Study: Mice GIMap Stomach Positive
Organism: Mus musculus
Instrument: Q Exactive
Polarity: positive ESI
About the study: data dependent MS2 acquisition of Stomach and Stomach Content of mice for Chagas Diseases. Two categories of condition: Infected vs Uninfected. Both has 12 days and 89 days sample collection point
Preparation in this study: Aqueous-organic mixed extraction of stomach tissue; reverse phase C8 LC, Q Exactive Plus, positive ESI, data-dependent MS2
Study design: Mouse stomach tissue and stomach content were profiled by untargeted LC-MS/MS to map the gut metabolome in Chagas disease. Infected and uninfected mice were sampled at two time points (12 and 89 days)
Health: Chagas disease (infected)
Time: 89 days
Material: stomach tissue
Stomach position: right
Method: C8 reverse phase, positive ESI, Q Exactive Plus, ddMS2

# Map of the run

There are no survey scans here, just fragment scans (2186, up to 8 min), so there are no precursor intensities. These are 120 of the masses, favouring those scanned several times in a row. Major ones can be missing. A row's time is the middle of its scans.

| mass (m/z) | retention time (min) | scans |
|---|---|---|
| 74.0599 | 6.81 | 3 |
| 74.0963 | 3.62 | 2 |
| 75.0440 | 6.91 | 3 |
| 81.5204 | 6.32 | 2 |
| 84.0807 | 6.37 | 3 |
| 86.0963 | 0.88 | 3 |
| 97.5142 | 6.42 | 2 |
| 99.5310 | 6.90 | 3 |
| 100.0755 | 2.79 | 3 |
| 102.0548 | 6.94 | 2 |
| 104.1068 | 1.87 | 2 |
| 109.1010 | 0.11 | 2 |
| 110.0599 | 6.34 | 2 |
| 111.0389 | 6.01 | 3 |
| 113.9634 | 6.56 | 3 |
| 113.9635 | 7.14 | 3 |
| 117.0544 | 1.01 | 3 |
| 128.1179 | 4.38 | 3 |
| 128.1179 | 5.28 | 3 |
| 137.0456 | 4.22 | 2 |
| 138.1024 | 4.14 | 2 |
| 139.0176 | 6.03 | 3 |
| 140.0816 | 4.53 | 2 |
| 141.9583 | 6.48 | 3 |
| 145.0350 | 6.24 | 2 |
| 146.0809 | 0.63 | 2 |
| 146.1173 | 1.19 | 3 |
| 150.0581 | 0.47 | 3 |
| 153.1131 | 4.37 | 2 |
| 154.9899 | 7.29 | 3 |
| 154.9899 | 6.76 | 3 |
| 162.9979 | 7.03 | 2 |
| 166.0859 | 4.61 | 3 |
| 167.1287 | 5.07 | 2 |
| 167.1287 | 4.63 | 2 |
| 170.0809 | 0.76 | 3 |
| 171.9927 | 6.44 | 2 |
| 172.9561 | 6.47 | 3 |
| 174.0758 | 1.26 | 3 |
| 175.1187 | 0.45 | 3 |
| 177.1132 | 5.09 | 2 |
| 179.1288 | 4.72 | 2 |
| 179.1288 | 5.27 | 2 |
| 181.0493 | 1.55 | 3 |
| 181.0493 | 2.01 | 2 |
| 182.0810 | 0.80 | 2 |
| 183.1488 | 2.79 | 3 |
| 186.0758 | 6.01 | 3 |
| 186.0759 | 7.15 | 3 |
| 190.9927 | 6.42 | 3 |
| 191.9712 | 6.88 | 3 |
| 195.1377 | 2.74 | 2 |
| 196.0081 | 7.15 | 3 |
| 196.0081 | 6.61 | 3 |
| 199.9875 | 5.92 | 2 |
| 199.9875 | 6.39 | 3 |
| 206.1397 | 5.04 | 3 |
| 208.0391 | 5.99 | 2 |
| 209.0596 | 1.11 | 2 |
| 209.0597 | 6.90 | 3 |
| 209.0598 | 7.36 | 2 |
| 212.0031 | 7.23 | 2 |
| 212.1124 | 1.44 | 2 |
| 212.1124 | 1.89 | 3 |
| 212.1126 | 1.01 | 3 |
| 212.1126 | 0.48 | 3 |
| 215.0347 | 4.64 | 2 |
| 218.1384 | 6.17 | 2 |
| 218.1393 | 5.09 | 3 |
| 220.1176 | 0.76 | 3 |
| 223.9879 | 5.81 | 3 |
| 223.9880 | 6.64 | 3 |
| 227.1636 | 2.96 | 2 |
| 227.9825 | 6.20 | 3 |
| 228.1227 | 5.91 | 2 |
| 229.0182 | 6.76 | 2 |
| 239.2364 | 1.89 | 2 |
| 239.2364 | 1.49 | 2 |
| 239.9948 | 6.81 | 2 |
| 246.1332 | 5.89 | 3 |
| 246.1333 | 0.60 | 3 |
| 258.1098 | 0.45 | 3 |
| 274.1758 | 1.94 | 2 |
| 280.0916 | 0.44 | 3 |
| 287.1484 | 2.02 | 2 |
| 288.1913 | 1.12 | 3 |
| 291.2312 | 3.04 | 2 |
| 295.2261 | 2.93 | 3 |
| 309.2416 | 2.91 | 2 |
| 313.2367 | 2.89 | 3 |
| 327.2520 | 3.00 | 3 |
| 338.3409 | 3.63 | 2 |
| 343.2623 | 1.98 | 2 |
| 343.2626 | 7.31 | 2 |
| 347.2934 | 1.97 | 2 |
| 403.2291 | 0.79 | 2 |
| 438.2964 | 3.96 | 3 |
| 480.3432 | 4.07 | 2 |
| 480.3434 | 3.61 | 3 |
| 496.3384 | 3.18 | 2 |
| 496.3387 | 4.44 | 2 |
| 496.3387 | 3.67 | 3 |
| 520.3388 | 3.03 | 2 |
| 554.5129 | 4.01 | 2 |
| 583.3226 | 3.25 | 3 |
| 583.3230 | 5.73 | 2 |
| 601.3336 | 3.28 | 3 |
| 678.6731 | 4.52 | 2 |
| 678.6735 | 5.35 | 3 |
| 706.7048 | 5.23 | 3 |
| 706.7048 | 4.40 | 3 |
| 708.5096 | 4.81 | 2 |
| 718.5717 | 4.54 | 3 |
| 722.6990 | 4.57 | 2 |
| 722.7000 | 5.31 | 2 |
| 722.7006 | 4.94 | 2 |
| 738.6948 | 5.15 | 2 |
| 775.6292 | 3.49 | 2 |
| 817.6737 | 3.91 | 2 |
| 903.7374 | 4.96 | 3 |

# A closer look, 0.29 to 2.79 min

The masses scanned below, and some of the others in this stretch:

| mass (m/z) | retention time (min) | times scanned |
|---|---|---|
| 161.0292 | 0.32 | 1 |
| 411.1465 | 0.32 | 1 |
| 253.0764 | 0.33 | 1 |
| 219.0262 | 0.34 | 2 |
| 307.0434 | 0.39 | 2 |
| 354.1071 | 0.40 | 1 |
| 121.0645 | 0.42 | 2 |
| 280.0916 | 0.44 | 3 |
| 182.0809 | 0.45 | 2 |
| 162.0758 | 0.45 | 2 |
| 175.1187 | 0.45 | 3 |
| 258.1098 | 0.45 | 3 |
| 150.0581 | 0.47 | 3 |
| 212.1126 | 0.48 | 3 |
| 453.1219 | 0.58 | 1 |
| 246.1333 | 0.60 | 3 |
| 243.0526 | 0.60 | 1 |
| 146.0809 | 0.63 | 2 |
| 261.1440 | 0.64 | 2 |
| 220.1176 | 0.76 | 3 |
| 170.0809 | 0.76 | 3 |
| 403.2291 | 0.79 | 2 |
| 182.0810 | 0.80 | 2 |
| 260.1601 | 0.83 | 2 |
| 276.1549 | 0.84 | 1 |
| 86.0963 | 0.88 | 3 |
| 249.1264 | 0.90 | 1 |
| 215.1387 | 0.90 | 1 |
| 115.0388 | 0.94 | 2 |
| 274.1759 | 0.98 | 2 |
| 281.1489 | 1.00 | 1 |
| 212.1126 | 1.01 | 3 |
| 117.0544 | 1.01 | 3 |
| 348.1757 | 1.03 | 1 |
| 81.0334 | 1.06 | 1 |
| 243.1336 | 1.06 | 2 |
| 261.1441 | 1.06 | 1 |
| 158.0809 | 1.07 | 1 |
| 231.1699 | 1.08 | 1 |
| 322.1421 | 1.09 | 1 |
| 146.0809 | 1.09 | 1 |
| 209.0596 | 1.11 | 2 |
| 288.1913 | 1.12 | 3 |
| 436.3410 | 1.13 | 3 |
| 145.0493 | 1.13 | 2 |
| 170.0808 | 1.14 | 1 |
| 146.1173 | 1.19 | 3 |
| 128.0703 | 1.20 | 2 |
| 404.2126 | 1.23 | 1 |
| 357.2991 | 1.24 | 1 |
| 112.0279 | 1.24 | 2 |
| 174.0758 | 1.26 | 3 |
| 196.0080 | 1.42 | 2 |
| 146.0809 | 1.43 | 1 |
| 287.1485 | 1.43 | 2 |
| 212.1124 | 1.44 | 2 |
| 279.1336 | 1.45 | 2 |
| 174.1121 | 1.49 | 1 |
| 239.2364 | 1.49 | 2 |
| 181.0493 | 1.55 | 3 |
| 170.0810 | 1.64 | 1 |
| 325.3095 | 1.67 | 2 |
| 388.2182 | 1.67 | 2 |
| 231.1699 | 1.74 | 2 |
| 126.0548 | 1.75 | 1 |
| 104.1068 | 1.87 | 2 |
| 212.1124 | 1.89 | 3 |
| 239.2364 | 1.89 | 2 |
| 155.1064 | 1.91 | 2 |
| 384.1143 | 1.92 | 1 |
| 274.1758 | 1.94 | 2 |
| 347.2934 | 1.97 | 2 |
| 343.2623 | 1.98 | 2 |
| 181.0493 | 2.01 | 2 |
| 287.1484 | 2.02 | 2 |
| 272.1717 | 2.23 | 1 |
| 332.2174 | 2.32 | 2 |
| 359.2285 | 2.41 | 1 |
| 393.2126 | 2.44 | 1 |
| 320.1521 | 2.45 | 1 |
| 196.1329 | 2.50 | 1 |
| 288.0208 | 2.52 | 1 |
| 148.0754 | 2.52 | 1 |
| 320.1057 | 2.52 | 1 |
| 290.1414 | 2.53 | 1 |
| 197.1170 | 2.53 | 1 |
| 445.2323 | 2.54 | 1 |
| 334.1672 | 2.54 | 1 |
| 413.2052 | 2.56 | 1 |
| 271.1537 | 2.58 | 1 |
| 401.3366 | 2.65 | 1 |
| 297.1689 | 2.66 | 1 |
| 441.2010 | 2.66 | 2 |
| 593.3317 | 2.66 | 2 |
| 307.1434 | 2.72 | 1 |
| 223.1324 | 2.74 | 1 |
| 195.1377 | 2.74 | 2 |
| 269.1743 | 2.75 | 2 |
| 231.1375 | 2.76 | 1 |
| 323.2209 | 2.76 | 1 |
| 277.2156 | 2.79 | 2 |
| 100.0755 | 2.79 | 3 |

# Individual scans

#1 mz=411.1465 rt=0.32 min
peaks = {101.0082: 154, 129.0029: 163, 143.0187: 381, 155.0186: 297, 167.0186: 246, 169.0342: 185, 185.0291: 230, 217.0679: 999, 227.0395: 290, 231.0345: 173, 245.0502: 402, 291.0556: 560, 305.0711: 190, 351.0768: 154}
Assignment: [2M+Na]+ of C7H14O6; a weak lead is Methyl beta-galactoside, COC1OC(CO)C(O)C(O)C1O or something close to it. This ion alone may not settle the call. Confidence 0.56.
Peak formulas, by exact mass:
167.0186 C4H7O7+
169.0342 C4H9O7+
185.0291 C4H9O8+
217.0679 C7H14NaO6+ (loss of C7H14O6)
227.0395 C6H11O9+ (loss of C8H17NaO3)
245.0502 C6H13O10+ (loss of C8H15NaO2)
291.0556 C7H15O12+ (loss of C7H13Na)
305.0711 C8H17O12+ (loss of C6H11Na)

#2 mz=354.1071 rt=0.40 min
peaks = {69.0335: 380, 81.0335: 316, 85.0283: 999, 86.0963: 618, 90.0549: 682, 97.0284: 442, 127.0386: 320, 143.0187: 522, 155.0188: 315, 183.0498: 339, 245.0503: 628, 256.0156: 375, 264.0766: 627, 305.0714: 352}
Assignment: Low-mass fragments fit 127.0386 C6H7O3+, 97.0284 C5H5O2+, 90.0549 C3H8NO2+, 86.0963 C5H12N+, 85.0283 C4H5O2+, 81.0335 C5H5O+, 69.0335 C4H5O+. No formula scored well. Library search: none.

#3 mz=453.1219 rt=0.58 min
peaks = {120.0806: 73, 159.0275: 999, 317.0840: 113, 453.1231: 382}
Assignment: Ion C16H22N4NaO10+, likely [M+Na]+ of C16H22N4O10; structure open. Confidence 0.97. Class: Purine nucleosides.
Peak formulas, by exact mass:
120.0806 C8H10N+
159.0275 C5H4N4NaO+
453.1231 C16H22N4NaO10+ (precursor)

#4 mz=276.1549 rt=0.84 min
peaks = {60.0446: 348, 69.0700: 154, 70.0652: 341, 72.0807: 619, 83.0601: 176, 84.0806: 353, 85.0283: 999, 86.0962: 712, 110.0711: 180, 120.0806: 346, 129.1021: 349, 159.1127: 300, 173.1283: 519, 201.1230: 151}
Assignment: Ion C11H22N3O5+, likely [M+H]+ of C11H21N3O5; structure open. Confidence 0.97.
Peak formulas, by exact mass:
60.0446 C2H6NO+
69.0700 C5H9+
70.0652 C4H8N+
72.0807 C4H10N+
83.0601 C4H7N2+ (loss of C7H15NO5)
84.0806 C5H10N+ (loss of C6H12N2O5)
85.0283 C4H5O2+ (loss of C7H17N3O3)
86.0962 C5H12N+ (loss of C6H10N2O5)
110.0711 C5H8N3+ (loss of C6H14O5)
120.0806 C8H10N+
129.1021 C6H13N2O+ (loss of C5H9NO4)
159.1127 C7H15N2O2+ (loss of C4H7NO3)
173.1283 C8H17N2O2+ (loss of C3H5NO3)
201.1230 C9H17N2O3+ (loss of C2H5NO2)

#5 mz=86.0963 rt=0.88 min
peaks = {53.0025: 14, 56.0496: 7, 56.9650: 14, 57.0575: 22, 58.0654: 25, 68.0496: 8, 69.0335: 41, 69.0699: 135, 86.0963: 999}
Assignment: Ion formula C5H12N+; adduct and structure open. Possibly formed in the source. Confidence 1.00.
Peak formulas, by exact mass:
56.0496 C3H6N+ (loss of C2H6)
58.0654 C3H8N+ (loss of C2H4)
69.0699 C5H9+ (loss of NH3)
86.0963 C5H12N+ (precursor)

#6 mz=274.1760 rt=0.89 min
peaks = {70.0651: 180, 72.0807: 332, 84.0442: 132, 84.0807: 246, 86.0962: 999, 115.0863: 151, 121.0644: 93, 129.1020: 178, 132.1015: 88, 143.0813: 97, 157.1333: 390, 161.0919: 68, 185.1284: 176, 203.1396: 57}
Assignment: Ion C12H24N3O4+, likely [M+H]+ of C12H23N3O4; structure open. Confidence 0.96. Class: Polypeptides.
Peak formulas, by exact mass:
70.0651 C4H8N+
72.0807 C4H10N+
84.0442 C4H6NO+ (loss of C8H18N2O3)
84.0807 C5H10N+ (loss of C7H14N2O4)
86.0962 C5H12N+ (loss of C7H12N2O4)
115.0863 C5H11N2O+ (loss of C7H13NO3)
121.0644 C8H9O+
129.1020 C6H13N2O+ (loss of C6H11NO3)
132.1015 C6H14NO2+ (loss of C6H10N2O2)
143.0813 C6H11N2O2+ (loss of C6H13NO2)
157.1333 C8H17N2O+ (loss of C4H7NO3)
161.0919 C6H13N2O3+ (loss of C6H11NO)
185.1284 C9H17N2O2+ (loss of C3H7NO2)
203.1396 C9H19N2O3+ (loss of C3H5NO)
Ranked candidates for C12H23N3O4 [M+H]+:
Ile-Ala-Ala, CCC(C)C(N)C(=O)NC(C)C(=O)NC(C)C(=O)O (0.15)
Leu-Ala-Ala, CC(C)CC(N)C(=O)NC(C)C(=O)NC(C)C(=O)O (0.11)
something else (0.74)

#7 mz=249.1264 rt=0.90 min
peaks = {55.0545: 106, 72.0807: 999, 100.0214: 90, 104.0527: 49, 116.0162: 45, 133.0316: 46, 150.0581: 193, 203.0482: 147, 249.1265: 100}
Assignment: C10H20N2O3S, [M+H]+: CSCCC(NC(=O)C(N)C(C)C)C(=O)O or an isomer (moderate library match).
Peak formulas, by exact mass:
55.0545 C4H7+ (loss of C6H14N2O3S)
72.0807 C4H10N+ (loss of C6H11NO3S)
104.0527 C4H10NS+ (loss of C6H11NO3)
133.0316 C5H9O2S+ (loss of C5H12N2O)
150.0581 C5H12NO2S+ (loss of C5H9NO)
249.1265 C10H21N2O3S+ (precursor)

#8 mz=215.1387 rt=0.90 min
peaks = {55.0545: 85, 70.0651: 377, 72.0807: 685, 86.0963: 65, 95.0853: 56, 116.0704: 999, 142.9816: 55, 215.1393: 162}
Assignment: [M+H]+, C10H18N2O3, CC(C)C(N)C(=O)N1CCCC1C(=O)O, Valylproline [level 2] Stereochemistry is not determined.
Peak formulas, by exact mass:
55.0545 C4H7+ (loss of C6H12N2O3)
70.0651 C4H8N+ pyrrolinium (proline/pyrrolidine immonium)
72.0807 C4H10N+ valine immonium
86.0963 C5H12N+ (loss of C5H7NO3)
116.0704 C5H10NO2+ (loss of C5H9NO)
215.1393 C10H19N2O3+ (precursor)

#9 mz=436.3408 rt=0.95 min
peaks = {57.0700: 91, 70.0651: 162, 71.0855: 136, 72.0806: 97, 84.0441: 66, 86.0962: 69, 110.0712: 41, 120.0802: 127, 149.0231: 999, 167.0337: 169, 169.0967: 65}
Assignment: Ion C26H46NO4+, likely [M+NH4]+ of C26H42O4; structure open. Confidence 0.98.
Peak formulas, by exact mass:
57.0700 C4H9+
71.0855 C5H11+
149.0231 C8H5O3+
167.0337 C8H7O4+

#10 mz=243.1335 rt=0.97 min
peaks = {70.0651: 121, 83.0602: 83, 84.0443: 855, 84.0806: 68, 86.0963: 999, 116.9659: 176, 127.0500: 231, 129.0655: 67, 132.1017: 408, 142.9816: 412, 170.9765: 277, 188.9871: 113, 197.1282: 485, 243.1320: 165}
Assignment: Ion formula C11H19N2O4+; adduct and structure open. Confidence 0.99.
Peak formulas, by exact mass:
70.0651 C4H8N+ (loss of C7H11NO4)
83.0602 C4H7N2+ (loss of C7H12O4)
84.0443 C4H6NO+ (loss of C7H13NO3)
84.0806 C5H10N+ (loss of C6H9NO4)
86.0963 C5H12N+ (loss of C6H7NO4)
127.0500 C5H7N2O2+ (loss of C6H12O2)
129.0655 C5H9N2O2+ (loss of C6H10O2)
132.1017 C6H14NO2+ (loss of C5H5NO2)
197.1282 C10H17N2O2+ (loss of CH2O2)
243.1320 C11H19N2O4+ (precursor)

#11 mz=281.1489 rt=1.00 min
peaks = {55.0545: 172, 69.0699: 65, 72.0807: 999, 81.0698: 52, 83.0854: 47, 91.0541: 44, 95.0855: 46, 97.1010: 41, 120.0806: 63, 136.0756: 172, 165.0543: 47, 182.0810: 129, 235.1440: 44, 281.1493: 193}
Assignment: C14H20N2O4, [M+H]+: Val-Tyr or an isomer (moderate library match). CC(C)C(N)C(=O)NC(Cc1ccc(O)cc1)C(=O)O.
Peak formulas, by exact mass:
55.0545 C4H7+
72.0807 C4H10N+
91.0541 C7H7+ (loss of C7H14N2O4)
136.0756 C8H10NO+ (loss of C6H11NO3)
165.0543 C9H9O3+ (loss of C5H12N2O)
182.0810 C9H12NO3+ (loss of C5H9NO)
235.1440 C13H19N2O2+ (loss of CH2O2)
281.1493 C14H21N2O4+ (precursor)

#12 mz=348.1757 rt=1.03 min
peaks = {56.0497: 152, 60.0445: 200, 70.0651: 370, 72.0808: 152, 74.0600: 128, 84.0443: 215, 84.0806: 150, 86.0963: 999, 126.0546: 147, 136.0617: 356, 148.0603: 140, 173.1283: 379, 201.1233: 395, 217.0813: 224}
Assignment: Ion C14H26N3O7+, likely [M+H]+ of C14H25N3O7; structure open. Confidence 0.92. Class: Polypeptides.
Peak formulas, by exact mass:
56.0497 C3H6N+
60.0445 C2H6NO+
70.0651 C4H8N+
72.0808 C4H10N+
74.0600 C3H8NO+
84.0443 C4H6NO+
84.0806 C5H10N+
86.0963 C5H12N+
126.0546 C6H8NO2+
148.0603 C5H10NO4+
173.1283 C8H17N2O2+ (loss of C6H9NO5)
201.1233 C9H17N2O3+ (loss of C5H9NO4)
217.0813 C8H13N2O5+ (loss of C6H13NO2)
Ranked candidates for C14H25N3O7 [M+H]+:
Leu-Ser-Glu, CC(C)CC(N)C(=O)NC(CO)C(=O)NC(CCC(=O)O)C(=O)O (0.14)
something else (0.86)

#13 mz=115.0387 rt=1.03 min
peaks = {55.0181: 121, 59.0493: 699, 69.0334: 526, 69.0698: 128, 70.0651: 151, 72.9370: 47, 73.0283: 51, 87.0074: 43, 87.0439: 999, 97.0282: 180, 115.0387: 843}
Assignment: Precursor ion composition C5H7O3+; no structure assigned.
Peak formulas, by exact mass:
55.0181 C3H3O+ (loss of C2H4O2)
59.0493 C3H7O+ (loss of C2O2)
69.0334 C4H5O+ (loss of CH2O2)
73.0283 C3H5O2+ (loss of C2H2O)
87.0074 C3H3O3+ (loss of C2H4)
87.0439 C4H7O2+ (loss of CO)
97.0282 C5H5O2+ (loss of H2O)
115.0387 C5H7O3+ (precursor)

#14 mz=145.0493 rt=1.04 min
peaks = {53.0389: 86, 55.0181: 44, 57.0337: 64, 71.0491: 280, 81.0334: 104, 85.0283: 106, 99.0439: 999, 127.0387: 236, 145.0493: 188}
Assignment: Ion formula C6H9O4+; adduct and structure open. Confidence 1.00.
Peak formulas, by exact mass:
53.0389 C4H5+ (loss of C2H4O4)
55.0181 C3H3O+ (loss of C3H6O3)
57.0337 C3H5O+ (loss of C3H4O3)
71.0491 C4H7O+ (loss of C2H2O3)
81.0334 C5H5O+ (loss of CH2O2 + H2O)
85.0283 C4H5O2+ (loss of C2H4O2)
99.0439 C5H7O2+ (loss of CH2O2)
127.0387 C6H7O3+ (loss of H2O)
145.0493 C6H9O4+ (precursor)

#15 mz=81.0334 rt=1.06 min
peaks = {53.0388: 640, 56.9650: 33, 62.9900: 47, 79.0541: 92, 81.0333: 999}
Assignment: Ion formula C5H5O+; adduct and structure open. Confidence 0.97.
Peak formulas, by exact mass:
53.0388 C4H5+ (loss of CO)
81.0333 C5H5O+ (precursor)

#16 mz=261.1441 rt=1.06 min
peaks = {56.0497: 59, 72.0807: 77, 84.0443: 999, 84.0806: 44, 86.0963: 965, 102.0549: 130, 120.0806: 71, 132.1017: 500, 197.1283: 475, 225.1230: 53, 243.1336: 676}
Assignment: Ion C11H21N2O5+, likely [M+H]+ of C11H20N2O5; structure open. Confidence 0.97. Class: Carboxylic acids and derivatives.
Peak formulas, by exact mass:
56.0497 C3H6N+
72.0807 C4H10N+ (loss of C7H11NO5)
84.0443 C4H6NO+ (loss of C7H15NO4)
84.0806 C5H10N+ (loss of C6H11NO5)
86.0963 C5H12N+ (loss of C6H9NO5)
102.0549 C4H8NO2+ (loss of C7H13NO3)
120.0806 C8H10N+
132.1017 C6H14NO2+ (loss of C5H7NO3)
197.1283 C10H17N2O2+ (loss of CH2O2 + H2O)
225.1230 C11H17N2O3+ (loss of 2 H2O)
243.1336 C11H19N2O4+ (loss of H2O)
Ranked candidates for C11H20N2O5 [M+H]+:
glutamylisoleucine, CCC(C)C(NC(=O)C(N)CCC(=O)O)C(=O)O (0.43)
Glu-Leu, CC(C)CC(NC(=O)C(N)CCC(=O)O)C(=O)O (0.03)
gamma-Glu-Ile, CCC(C)C(NC(=O)CCC(N)C(=O)O)C(=O)O (0.03)
something else (0.51)

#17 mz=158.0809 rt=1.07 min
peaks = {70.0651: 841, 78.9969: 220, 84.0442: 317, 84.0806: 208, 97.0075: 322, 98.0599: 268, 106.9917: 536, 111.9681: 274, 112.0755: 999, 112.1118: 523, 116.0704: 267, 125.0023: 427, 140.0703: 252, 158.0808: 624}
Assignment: Ion formula C7H12NO3+; adduct and structure open. Confidence 0.94.
Peak formulas, by exact mass:
70.0651 C4H8N+ (loss of C3H4O3)
84.0442 C4H6NO+ (loss of C3H6O2)
84.0806 C5H10N+ (loss of C2H2O3)
98.0599 C5H8NO+ (loss of C2H4O2)
112.0755 C6H10NO+ (loss of CH2O2)
116.0704 C5H10NO2+ (loss of C2H2O)
140.0703 C7H10NO2+ (loss of H2O)
158.0808 C7H12NO3+ (precursor)

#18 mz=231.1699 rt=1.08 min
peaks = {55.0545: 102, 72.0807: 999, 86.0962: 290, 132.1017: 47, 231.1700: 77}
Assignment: ValylIsoleucine, C11H22N2O3, [M+H]+, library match (level 2). SMILES CCC(C)C(NC(=O)C(N)C(C)C)C(=O)O No standard was run, so an isomer is possible.
Peak formulas, by exact mass:
55.0545 C4H7+ (loss of C7H16N2O3)
72.0807 C4H10N+ (loss of C7H13NO3)
86.0962 C5H12N+ (loss of C6H11NO3)
132.1017 C6H14NO2+ (loss of C5H9NO)
231.1700 C11H23N2O3+ (precursor)

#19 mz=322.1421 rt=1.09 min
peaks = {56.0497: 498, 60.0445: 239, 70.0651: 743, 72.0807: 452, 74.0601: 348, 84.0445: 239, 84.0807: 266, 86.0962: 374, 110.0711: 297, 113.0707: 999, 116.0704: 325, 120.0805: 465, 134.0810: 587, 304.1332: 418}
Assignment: Ion C12H24N3O5S+, likely [M+H]+ of C12H23N3O5S; structure open. Confidence 0.98. Class: Carboxylic acids and derivatives.
Peak formulas, by exact mass:
56.0497 C3H6N+
60.0445 C2H6NO+
70.0651 C4H8N+
72.0807 C4H10N+
74.0601 C3H8NO+
84.0445 C4H6NO+
84.0807 C5H10N+
86.0962 C5H12N+
110.0711 C5H8N3+
113.0707 C5H9N2O+
116.0704 C5H10NO2+
120.0805 C8H10N+
134.0810 C5H12NO3+ (loss of C7H12N2O2S)
304.1332 C12H22N3O4S+ (loss of H2O)
Ranked candidates for C12H23N3O5S [M+H]+:
COC(=O)C(NC(=O)C(CCSC)NC(=O)CN)C(C)O (in silico) (0.19)
something else (0.81)

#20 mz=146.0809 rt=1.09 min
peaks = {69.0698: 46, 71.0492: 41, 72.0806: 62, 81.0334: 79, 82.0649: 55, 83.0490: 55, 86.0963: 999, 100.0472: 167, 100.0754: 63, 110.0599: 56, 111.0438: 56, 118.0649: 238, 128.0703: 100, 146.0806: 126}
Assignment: Tentative composition C6H12NO3+. Confidence 0.78.
Peak formulas, by exact mass:
69.0698 C5H9+ (loss of CH3NO3)
71.0492 C4H7O+ (loss of C2H5NO2)
72.0806 C4H10N+ (loss of C2H2O3)
81.0334 C5H5O+
82.0649 C5H8N+ (loss of CH2O2 + H2O)
83.0490 C5H7O+ (loss of CH5NO2)
100.0754 C5H10NO+ (loss of CH2O2)
110.0599 C6H8NO+ (loss of 2 H2O)
111.0438 C6H7O2+ (loss of H2O + NH3)
128.0703 C6H10NO2+ (loss of H2O)
146.0806 C6H12NO3+ (precursor)

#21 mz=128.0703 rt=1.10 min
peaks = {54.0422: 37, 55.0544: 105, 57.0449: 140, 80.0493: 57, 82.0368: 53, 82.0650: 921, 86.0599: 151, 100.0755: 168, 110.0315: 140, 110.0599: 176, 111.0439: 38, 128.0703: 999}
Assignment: Ion formula C6H10NO2+; adduct and structure open. Confidence 1.00.
Peak formulas, by exact mass:
55.0544 C4H7+ (loss of C2H3NO2)
80.0493 C5H6N+ (loss of CH4O2)
82.0650 C5H8N+ (loss of CH2O2)
86.0599 C4H8NO+ (loss of C2H2O)
100.0755 C5H10NO+ (loss of CO)
110.0599 C6H8NO+ (loss of H2O)
111.0439 C6H7O2+ (loss of NH3)
128.0703 C6H10NO2+ (precursor)

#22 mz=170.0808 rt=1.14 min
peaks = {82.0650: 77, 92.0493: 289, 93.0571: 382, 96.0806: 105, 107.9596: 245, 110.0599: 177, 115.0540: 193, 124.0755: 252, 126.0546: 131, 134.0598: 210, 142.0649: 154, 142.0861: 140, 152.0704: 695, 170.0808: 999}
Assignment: Ion formula C8H12NO3+; adduct and structure open. Confidence 0.93.
Peak formulas, by exact mass:
82.0650 C5H8N+ (loss of C3H4O3)
92.0493 C6H6N+ (loss of C2H6O3)
93.0571 C6H7N+•
96.0806 C6H10N+ (loss of C2H2O3)
110.0599 C6H8NO+ (loss of C2H4O2)
124.0755 C7H10NO+ (loss of CH2O2)
126.0546 C6H8NO2+ (loss of C2H4O)
134.0598 C8H8NO+ (loss of 2 H2O)
142.0861 C7H12NO2+ (loss of CO)
152.0704 C8H10NO2+ (loss of H2O)
170.0808 C8H12NO3+ (precursor)

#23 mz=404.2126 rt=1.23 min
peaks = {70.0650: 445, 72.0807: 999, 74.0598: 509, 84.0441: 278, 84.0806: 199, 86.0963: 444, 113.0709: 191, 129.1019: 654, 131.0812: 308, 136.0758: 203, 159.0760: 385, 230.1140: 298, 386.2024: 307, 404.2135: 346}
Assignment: Ion C16H30N5O7+, likely [M+H]+ of C16H29N5O7; structure open. Confidence 0.96.
Peak formulas, by exact mass:
70.0650 C4H8N+
72.0807 C4H10N+
74.0598 C3H8NO+
84.0441 C4H6NO+
84.0806 C5H10N+
86.0963 C5H12N+
113.0709 C5H9N2O+
129.1019 C6H13N2O+
131.0812 C5H11N2O2+
136.0758 C8H10NO+
159.0760 C6H11N2O3+
230.1140 C9H16N3O4+ (loss of C7H14N2O3)
386.2024 C16H28N5O6+ (loss of H2O)
404.2135 C16H30N5O7+ (precursor)
Ranked candidates for C16H29N5O7 [M+H]+:
CC(NC(=O)C(NC(=O)CNC(=O)C(NC(=O)CN)C(C)C)C(C)O)C(=O)O (in silico) (0.16)
something else (0.84)

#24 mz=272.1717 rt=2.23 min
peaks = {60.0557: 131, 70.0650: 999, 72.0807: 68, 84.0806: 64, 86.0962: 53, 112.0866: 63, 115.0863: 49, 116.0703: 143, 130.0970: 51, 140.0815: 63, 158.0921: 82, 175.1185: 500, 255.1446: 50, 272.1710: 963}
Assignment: Ion C11H22N5O3+, likely [M+H]+ of C11H21N5O3; structure open. Confidence 0.96.
Peak formulas, by exact mass:
70.0650 C4H8N+
72.0807 C4H10N+
84.0806 C5H10N+ (loss of C6H12N4O3)
86.0962 C5H12N+ (loss of C6H10N4O3)
112.0866 C5H10N3+ (loss of C6H12N2O3)
115.0863 C5H11N2O+ (loss of C6H11N3O2)
116.0703 C5H10NO2+ (loss of C6H12N4O)
130.0970 C5H12N3O+ (loss of C6H10N2O2)
140.0815 C6H10N3O+ (loss of C5H12N2O2)
158.0921 C6H12N3O2+ (loss of C5H10N2O)
175.1185 C6H15N4O2+ (loss of C5H7NO)
255.1446 C11H19N4O3+ (loss of NH3)
272.1710 C11H22N5O3+ (precursor)
Ranked candidates for C11H21N5O3 [M+H]+:
NC(N)=NCCCC(N)C(=O)N1CCCC1C(=O)O (0.22)
Prolylarginine, N=C(N)NCCCC(NC(=O)C1CCCN1)C(=O)O (0.07)
something else (0.71)

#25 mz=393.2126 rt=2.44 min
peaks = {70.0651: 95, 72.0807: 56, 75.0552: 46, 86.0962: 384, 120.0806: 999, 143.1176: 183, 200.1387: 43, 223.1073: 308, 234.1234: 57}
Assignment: Ion C19H29N4O5+, likely [M+H]+ of C19H28N4O5; structure open. Confidence 0.98. Class: Polypeptides.
Peak formulas, by exact mass:
70.0651 C4H8N+
72.0807 C4H10N+
75.0552 C2H7N2O+
86.0962 C5H12N+
120.0806 C8H10N+
143.1176 C7H15N2O+
200.1387 C9H18N3O2+ (loss of C10H11NO3)
223.1073 C11H15N2O3+ (loss of C8H14N2O2)
234.1234 C12H16N3O2+ (loss of C7H13NO3)

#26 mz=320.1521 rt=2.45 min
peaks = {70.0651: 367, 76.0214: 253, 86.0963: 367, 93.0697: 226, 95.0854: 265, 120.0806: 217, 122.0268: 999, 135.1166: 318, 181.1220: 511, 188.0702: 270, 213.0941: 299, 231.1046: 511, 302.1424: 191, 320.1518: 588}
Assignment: Ion C14H26NO5S+, likely [M+H]+ of C14H25NO5S; structure open. Confidence 0.93. Class: Carboxylic acids and derivatives.
Peak formulas, by exact mass:
70.0651 C4H8N+
76.0214 C2H6NS+
86.0963 C5H12N+
93.0697 C7H9+
95.0854 C7H11+
120.0806 C8H10N+
122.0268 C3H8NO2S+ (loss of C11H18O3)
135.1166 C10H15+ (loss of C4H11NO5S)
181.1220 C11H17O2+ (loss of C3H9NO3S)
188.0702 C11H10NO2+
213.0941 C11H17O2S+ (loss of C3H9NO3)
231.1046 C11H19O3S+ (loss of C3H7NO2)
302.1424 C14H24NO4S+ (loss of H2O)
320.1518 C14H26NO5S+ (precursor)
Ranked candidates for C14H25NO5S [M+H]+:
NC(CSC(CC=O)CCCCCCCC(=O)O)C(=O)O (in silico) (0.08)
NC(CSCCC(=O)CCCCCCCC(=O)O)C(=O)O (in silico) (0.05)
something else (0.87)

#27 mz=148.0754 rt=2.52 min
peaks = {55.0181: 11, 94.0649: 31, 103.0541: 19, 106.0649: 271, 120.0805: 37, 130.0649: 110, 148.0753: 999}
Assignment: Ion C9H10NO+, likely [M+H]+ of C9H9NO; structure open. Confidence 1.00.
Peak formulas, by exact mass:
55.0181 C3H3O+ (loss of C6H7N)
94.0649 C6H8N+ (loss of C3H2O)
103.0541 C8H7+ (loss of CH3NO)
106.0649 C7H8N+ (loss of C2H2O)
120.0805 C8H10N+ (loss of CO)
130.0649 C9H8N+ (loss of H2O)
148.0753 C9H10NO+ (precursor)
Ranked candidates for C9H9NO [M+H]+:
O=C1CCc2ccccc2N1 (0.49)
something else (0.51)

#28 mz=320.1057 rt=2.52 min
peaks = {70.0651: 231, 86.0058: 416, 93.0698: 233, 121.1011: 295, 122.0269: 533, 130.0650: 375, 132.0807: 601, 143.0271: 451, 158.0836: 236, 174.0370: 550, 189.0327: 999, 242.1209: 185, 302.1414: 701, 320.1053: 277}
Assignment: Ion C15H18N3O3S+, likely [M+H]+ of C15H17N3O3S; structure open. This scan alone may not settle the call. Confidence 0.71.
Peak formulas, by exact mass:
70.0651 C4H8N+
86.0058 C3H4NS+
93.0698 C7H9+
121.1011 C9H13+ (loss of C6H5N3O3S)
122.0269 C3H8NO2S+ (loss of C12H10N2O)
130.0650 C9H8N+ (loss of C6H10N2O3S)
132.0807 C9H10N+ (loss of C6H8N2O3S)
143.0271 C5H7N2OS+ (loss of C10H11NO2)
158.0836 C10H10N2+•
174.0370 C10H8NS+ (loss of C5H10N2O3)
320.1053 C15H18N3O3S+ (precursor)
Ranked candidates for C15H17N3O3S [M+H]+:
O=C(O)CNC(=O)C1CSC(Cc2c[nH]c3ccccc23)N1 (in silico) (0.16)
something else (0.84)

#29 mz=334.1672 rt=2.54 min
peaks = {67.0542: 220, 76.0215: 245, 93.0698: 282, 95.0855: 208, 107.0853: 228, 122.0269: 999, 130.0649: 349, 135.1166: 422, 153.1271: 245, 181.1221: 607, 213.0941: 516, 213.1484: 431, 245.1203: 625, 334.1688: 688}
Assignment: Ion C15H28NO5S+, likely [M+H]+ of C15H27NO5S; structure open. Confidence 0.96. Class: Carboxylic acids and derivatives.
Peak formulas, by exact mass:
67.0542 C5H7+
76.0215 C2H6NS+
93.0698 C7H9+
95.0855 C7H11+
107.0853 C8H11+
122.0269 C3H8NO2S+
130.0649 C9H8N+
135.1166 C10H15+ (loss of C5H13NO5S)
153.1271 C10H17O+ (loss of C5H11NO4S)
181.1221 C11H17O2+ (loss of C4H11NO3S)
213.0941 C11H17O2S+ (loss of C4H11NO3)
213.1484 C12H21O3+ (loss of C3H7NO2S)
245.1203 C12H21O3S+ (loss of C3H7NO2)
334.1688 C15H28NO5S+ (precursor)
Ranked candidates for C15H27NO5S [M+H]+:
COC(=O)CCCCCCCC(CC=O)SCC(N)C(=O)O (in silico) (0.11)
something else (0.89)

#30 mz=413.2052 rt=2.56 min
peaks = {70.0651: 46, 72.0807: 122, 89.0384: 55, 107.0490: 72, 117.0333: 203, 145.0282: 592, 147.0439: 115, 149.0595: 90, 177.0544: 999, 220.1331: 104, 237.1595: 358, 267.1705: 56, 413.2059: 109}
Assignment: Ion C23H29N2O5+, likely [M+H]+ of C23H28N2O5; structure open. Confidence 0.98. Class: Cinnamic acids and derivatives.
Peak formulas, by exact mass:
70.0651 C4H8N+
72.0807 C4H10N+
89.0384 C7H5+
107.0490 C7H7O+
117.0333 C8H5O+
145.0282 C9H5O2+
147.0439 C9H7O2+
149.0595 C9H9O2+
177.0544 C10H9O3+
220.1331 C13H18NO2+ (loss of C10H11NO3)
237.1595 C13H21N2O2+ (loss of C10H8O3)
267.1705 C14H23N2O3+ (loss of C9H6O2)
413.2059 C23H29N2O5+ (precursor)
Ranked candidates for C23H28N2O5 [M+H]+:
COc1cc(C=CC(=O)NCCCCNC(=O)CCc2ccc(O)cc2)ccc1O (in silico) (0.16)
something else (0.84)

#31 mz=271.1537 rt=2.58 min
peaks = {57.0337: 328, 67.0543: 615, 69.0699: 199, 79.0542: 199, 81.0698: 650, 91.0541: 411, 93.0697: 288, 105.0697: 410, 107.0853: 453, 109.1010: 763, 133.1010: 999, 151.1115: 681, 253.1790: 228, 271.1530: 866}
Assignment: Ion formula C14H23O5+; adduct and structure open. Confidence 0.99.
Peak formulas, by exact mass:
57.0337 C3H5O+
67.0543 C5H7+
69.0699 C5H9+
79.0542 C6H7+ (loss of C8H16O5)
81.0698 C6H9+ (loss of C8H14O5)
91.0541 C7H7+ (loss of C7H16O5)
93.0697 C7H9+ (loss of C7H14O5)
105.0697 C8H9+ (loss of C6H14O5)
107.0853 C8H11+ (loss of C6H12O5)
109.1010 C8H13+ (loss of C6H10O5)
133.1010 C10H13+ (loss of C4H10O5)
151.1115 C10H15O+ (loss of C4H8O4)
271.1530 C14H23O5+ (precursor)

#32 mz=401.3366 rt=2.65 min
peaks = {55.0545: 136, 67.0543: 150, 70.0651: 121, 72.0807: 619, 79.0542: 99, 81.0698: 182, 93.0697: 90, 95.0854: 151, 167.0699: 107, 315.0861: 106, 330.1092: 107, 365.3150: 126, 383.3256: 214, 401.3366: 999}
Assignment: Ion C22H45N2O4+, likely [M+H]+ of C22H44N2O4; structure open. Confidence 0.88.
Peak formulas, by exact mass:
55.0545 C4H7+
67.0543 C5H7+
70.0651 C4H8N+
72.0807 C4H10N+
79.0542 C6H7+
81.0698 C6H9+
93.0697 C7H9+
95.0854 C7H11+
167.0699 C9H11O3+
365.3150 C22H41N2O2+ (loss of 2 H2O)
383.3256 C22H43N2O3+ (loss of H2O)
401.3366 C22H45N2O4+ (precursor)

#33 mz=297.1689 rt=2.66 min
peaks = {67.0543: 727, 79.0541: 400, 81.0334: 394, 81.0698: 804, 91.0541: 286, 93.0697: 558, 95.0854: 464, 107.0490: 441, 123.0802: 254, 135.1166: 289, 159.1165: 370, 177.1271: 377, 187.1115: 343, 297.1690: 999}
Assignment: Ion formula C16H25O5+; adduct and structure open. Confidence 0.98.
Peak formulas, by exact mass:
67.0543 C5H7+
79.0541 C6H7+
81.0334 C5H5O+
81.0698 C6H9+
91.0541 C7H7+
93.0697 C7H9+
95.0854 C7H11+
107.0490 C7H7O+ (loss of C9H18O4)
123.0802 C8H11O+ (loss of C8H14O4)
135.1166 C10H15+ (loss of C6H10O5)
159.1165 C12H15+ (loss of C4H10O5)
177.1271 C12H17O+ (loss of C4H8O4)
187.1115 C13H15O+
297.1690 C16H25O5+ (precursor)

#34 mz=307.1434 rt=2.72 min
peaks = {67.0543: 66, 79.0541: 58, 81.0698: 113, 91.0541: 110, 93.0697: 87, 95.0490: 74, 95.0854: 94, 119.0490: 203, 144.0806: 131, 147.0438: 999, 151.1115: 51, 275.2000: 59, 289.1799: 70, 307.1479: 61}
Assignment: Ion C19H19N2O2+, likely [M+H]+ of C19H18N2O2; structure open. Confidence 0.97. Class: Indoles and derivatives.
Peak formulas, by exact mass:
67.0543 C5H7+
79.0541 C6H7+
81.0698 C6H9+
91.0541 C7H7+
93.0697 C7H9+
95.0490 C6H7O+
95.0854 C7H11+
119.0490 C8H7O+ (loss of C11H12N2O)
144.0806 C10H10N+ (loss of C9H9NO2)
147.0438 C9H7O2+ (loss of C10H12N2)
Ranked candidates for C19H18N2O2 [M+H]+:
O=C(C=Cc1ccc(O)cc1)NCCc1c[nH]c2ccccc12 (0.51)
O=C(C=Cc1ccc(O)cc1)NCCc1cc2ccccc2[nH]1 (0.06)
something else (0.43)

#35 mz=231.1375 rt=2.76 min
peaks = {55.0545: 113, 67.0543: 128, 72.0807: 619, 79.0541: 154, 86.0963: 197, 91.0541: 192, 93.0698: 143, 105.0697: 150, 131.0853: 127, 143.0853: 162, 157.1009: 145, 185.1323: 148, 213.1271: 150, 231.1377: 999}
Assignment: Losses from the precursor: H2O to 213.1271, CH2O2 to 185.1323. Low-mass fragments fit 157.1009 C12H13+, 143.0853 C11H11+, 131.0853 C10H11+, 105.0697 C8H9+, 93.0698 C7H9+, 91.0541 C7H7+, 86.0963 C5H12N+, 79.0541 C6H7+, 72.0807 C4H10N+, 67.0543 C5H7+, 55.0545 C4H7+. No formula scored well. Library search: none.

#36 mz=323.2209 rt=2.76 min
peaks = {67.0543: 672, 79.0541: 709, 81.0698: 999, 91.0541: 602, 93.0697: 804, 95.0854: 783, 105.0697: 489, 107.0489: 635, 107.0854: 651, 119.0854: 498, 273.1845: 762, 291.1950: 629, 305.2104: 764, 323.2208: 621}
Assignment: Ion formula C19H31O4+; adduct and structure open. Confidence 1.00.
Peak formulas, by exact mass:
67.0543 C5H7+
79.0541 C6H7+
81.0698 C6H9+
91.0541 C7H7+
93.0697 C7H9+
95.0854 C7H11+
105.0697 C8H9+
107.0489 C7H7O+
107.0854 C8H11+
119.0854 C9H11+
273.1845 C18H25O2+
291.1950 C18H27O3+ (loss of CH4O)
305.2104 C19H29O3+ (loss of H2O)
323.2208 C19H31O4+ (precursor)

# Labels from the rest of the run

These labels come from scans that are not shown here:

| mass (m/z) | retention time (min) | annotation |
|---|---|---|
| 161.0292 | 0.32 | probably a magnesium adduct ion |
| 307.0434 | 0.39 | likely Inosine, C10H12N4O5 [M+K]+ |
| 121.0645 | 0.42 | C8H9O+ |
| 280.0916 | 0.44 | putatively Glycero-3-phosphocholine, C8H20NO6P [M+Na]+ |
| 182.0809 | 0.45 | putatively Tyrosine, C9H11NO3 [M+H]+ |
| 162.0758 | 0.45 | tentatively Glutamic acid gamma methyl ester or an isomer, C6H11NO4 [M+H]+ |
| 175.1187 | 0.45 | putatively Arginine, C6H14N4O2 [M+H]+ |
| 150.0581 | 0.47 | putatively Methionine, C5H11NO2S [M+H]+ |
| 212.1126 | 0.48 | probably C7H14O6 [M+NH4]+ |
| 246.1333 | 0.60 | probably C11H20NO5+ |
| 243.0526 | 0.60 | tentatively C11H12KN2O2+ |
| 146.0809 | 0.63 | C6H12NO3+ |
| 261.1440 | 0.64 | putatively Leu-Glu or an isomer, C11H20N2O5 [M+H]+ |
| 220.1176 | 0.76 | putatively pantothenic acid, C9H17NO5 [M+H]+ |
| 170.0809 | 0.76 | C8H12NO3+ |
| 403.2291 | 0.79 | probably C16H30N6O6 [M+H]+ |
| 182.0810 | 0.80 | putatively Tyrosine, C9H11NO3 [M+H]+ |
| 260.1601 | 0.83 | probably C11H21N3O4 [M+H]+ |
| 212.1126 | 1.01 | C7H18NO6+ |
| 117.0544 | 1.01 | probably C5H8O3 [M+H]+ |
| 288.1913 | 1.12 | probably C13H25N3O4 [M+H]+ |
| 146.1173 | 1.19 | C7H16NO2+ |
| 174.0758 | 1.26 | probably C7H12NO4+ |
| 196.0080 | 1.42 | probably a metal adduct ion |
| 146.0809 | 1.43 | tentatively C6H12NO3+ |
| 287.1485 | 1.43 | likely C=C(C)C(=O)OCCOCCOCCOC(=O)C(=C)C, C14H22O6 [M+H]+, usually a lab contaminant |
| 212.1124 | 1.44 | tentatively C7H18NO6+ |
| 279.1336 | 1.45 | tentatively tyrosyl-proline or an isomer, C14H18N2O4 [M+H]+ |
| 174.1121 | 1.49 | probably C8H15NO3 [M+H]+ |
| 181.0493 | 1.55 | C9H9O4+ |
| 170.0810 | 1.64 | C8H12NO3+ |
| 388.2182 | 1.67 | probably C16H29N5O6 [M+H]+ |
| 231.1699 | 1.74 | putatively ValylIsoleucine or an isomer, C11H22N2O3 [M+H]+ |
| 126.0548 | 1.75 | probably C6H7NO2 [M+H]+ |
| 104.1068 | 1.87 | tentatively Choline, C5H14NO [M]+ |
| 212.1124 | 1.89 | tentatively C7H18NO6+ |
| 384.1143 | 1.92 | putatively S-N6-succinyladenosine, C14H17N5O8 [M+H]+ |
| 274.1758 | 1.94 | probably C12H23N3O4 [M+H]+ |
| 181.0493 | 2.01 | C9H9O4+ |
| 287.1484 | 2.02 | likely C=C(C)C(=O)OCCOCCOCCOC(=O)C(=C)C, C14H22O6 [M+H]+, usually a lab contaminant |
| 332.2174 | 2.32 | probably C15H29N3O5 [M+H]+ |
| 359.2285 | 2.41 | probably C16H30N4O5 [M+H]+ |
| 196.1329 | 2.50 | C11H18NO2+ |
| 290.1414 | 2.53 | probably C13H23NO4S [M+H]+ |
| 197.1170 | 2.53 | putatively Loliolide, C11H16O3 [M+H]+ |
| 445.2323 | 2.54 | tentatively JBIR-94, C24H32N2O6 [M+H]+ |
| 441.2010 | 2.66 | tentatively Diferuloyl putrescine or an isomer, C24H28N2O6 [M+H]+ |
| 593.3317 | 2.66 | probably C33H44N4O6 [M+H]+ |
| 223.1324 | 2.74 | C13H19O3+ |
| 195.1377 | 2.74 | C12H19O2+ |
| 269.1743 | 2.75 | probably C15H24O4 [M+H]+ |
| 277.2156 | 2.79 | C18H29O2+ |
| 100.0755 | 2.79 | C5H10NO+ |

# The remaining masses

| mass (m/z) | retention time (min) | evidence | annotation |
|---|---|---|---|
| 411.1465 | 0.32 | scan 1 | tentatively Methyl beta-galactoside or an isomer, C7H14O6 [2M+Na]+ |
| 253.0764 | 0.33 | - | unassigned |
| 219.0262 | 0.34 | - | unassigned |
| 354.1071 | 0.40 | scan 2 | unassigned |
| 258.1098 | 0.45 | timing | probably [M+H]+ of the molecule that gives 280.0916 (putatively Glycero-3-phosphocholine) |
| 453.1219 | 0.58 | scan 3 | probably C16H22N4O10 [M+Na]+ |
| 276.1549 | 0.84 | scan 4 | probably C11H21N3O5 [M+H]+ |
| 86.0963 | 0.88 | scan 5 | C5H12N+ |
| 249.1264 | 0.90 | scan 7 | tentatively CSCCC(NC(=O)C(N)C(C)C)C(=O)O or an isomer, C10H20N2O3S [M+H]+ |
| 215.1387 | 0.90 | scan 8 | putatively Valylproline, C10H18N2O3 [M+H]+ |
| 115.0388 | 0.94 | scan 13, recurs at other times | C5H7O3+ (perhaps background, or a peak's tail) |
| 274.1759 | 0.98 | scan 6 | probably C12H23N3O4 [M+H]+ |
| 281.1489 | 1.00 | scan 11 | tentatively Val-Tyr or an isomer, C14H20N2O4 [M+H]+ |
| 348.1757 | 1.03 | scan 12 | probably C14H25N3O7 [M+H]+ |
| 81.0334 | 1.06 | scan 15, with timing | probably [M+H-2H2O]+ of the molecule that gives 117.0544 (C5H8O3) |
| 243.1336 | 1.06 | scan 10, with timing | probably [M+H-H2O]+ of the molecule that gives 261.1441 (C11H20N2O5) |
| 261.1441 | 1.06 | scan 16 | probably C11H20N2O5 [M+H]+ |
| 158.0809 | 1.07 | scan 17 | C7H12NO3+ |
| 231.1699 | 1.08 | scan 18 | putatively ValylIsoleucine or an isomer, C11H22N2O3 [M+H]+ |
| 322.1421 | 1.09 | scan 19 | probably C12H23N3O5S [M+H]+ |
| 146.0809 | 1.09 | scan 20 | tentatively C6H12NO3+ |
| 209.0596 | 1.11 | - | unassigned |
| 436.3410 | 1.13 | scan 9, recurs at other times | probably C26H42O4 [M+NH4]+ (perhaps background, or a peak's tail) |
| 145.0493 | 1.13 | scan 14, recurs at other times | C6H9O4+ (perhaps background, or a peak's tail) |
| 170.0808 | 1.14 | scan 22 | C8H12NO3+ |
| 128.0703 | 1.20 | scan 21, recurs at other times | C6H10NO2+ (perhaps background, or a peak's tail) |
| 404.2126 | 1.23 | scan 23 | probably C16H29N5O7 [M+H]+ |
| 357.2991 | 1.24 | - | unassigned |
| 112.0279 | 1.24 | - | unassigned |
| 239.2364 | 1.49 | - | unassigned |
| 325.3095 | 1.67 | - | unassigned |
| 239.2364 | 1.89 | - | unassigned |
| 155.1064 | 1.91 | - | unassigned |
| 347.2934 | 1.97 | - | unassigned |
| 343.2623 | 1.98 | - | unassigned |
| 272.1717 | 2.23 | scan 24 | probably C11H21N5O3 [M+H]+ |
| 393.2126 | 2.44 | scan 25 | probably C19H28N4O5 [M+H]+ |
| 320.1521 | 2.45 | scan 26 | probably C14H25NO5S [M+H]+ |
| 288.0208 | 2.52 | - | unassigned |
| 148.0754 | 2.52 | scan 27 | probably C9H9NO [M+H]+ |
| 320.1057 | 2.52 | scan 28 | probably C15H17N3O3S [M+H]+ |
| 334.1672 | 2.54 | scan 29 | probably C15H27NO5S [M+H]+ |
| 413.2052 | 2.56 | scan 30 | probably C23H28N2O5 [M+H]+ |
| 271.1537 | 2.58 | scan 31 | C14H23O5+ |
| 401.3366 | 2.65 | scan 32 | probably C22H44N2O4 [M+H]+ |
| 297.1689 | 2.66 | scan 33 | C16H25O5+ |
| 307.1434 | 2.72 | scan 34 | probably C19H18N2O2 [M+H]+ |
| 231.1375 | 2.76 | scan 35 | unassigned |
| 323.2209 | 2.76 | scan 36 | C19H31O4+ |

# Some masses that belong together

- At 0.44 min, 2 masses probably come from one molecule, putatively Glycero-3-phosphocholine (C8H20NO6P): 280.0916 [M+Na]+ and 258.1098 [M+H]+.
- At 1.01 min, 2 masses probably come from one molecule, C5H8O3: 117.0544 [M+H]+ and 81.0334 [M+H-2H2O]+.
- At 1.06 min, 2 masses probably come from one molecule, C11H20N2O5: 261.1441 [M+H]+ and 243.1336 [M+H-H2O]+.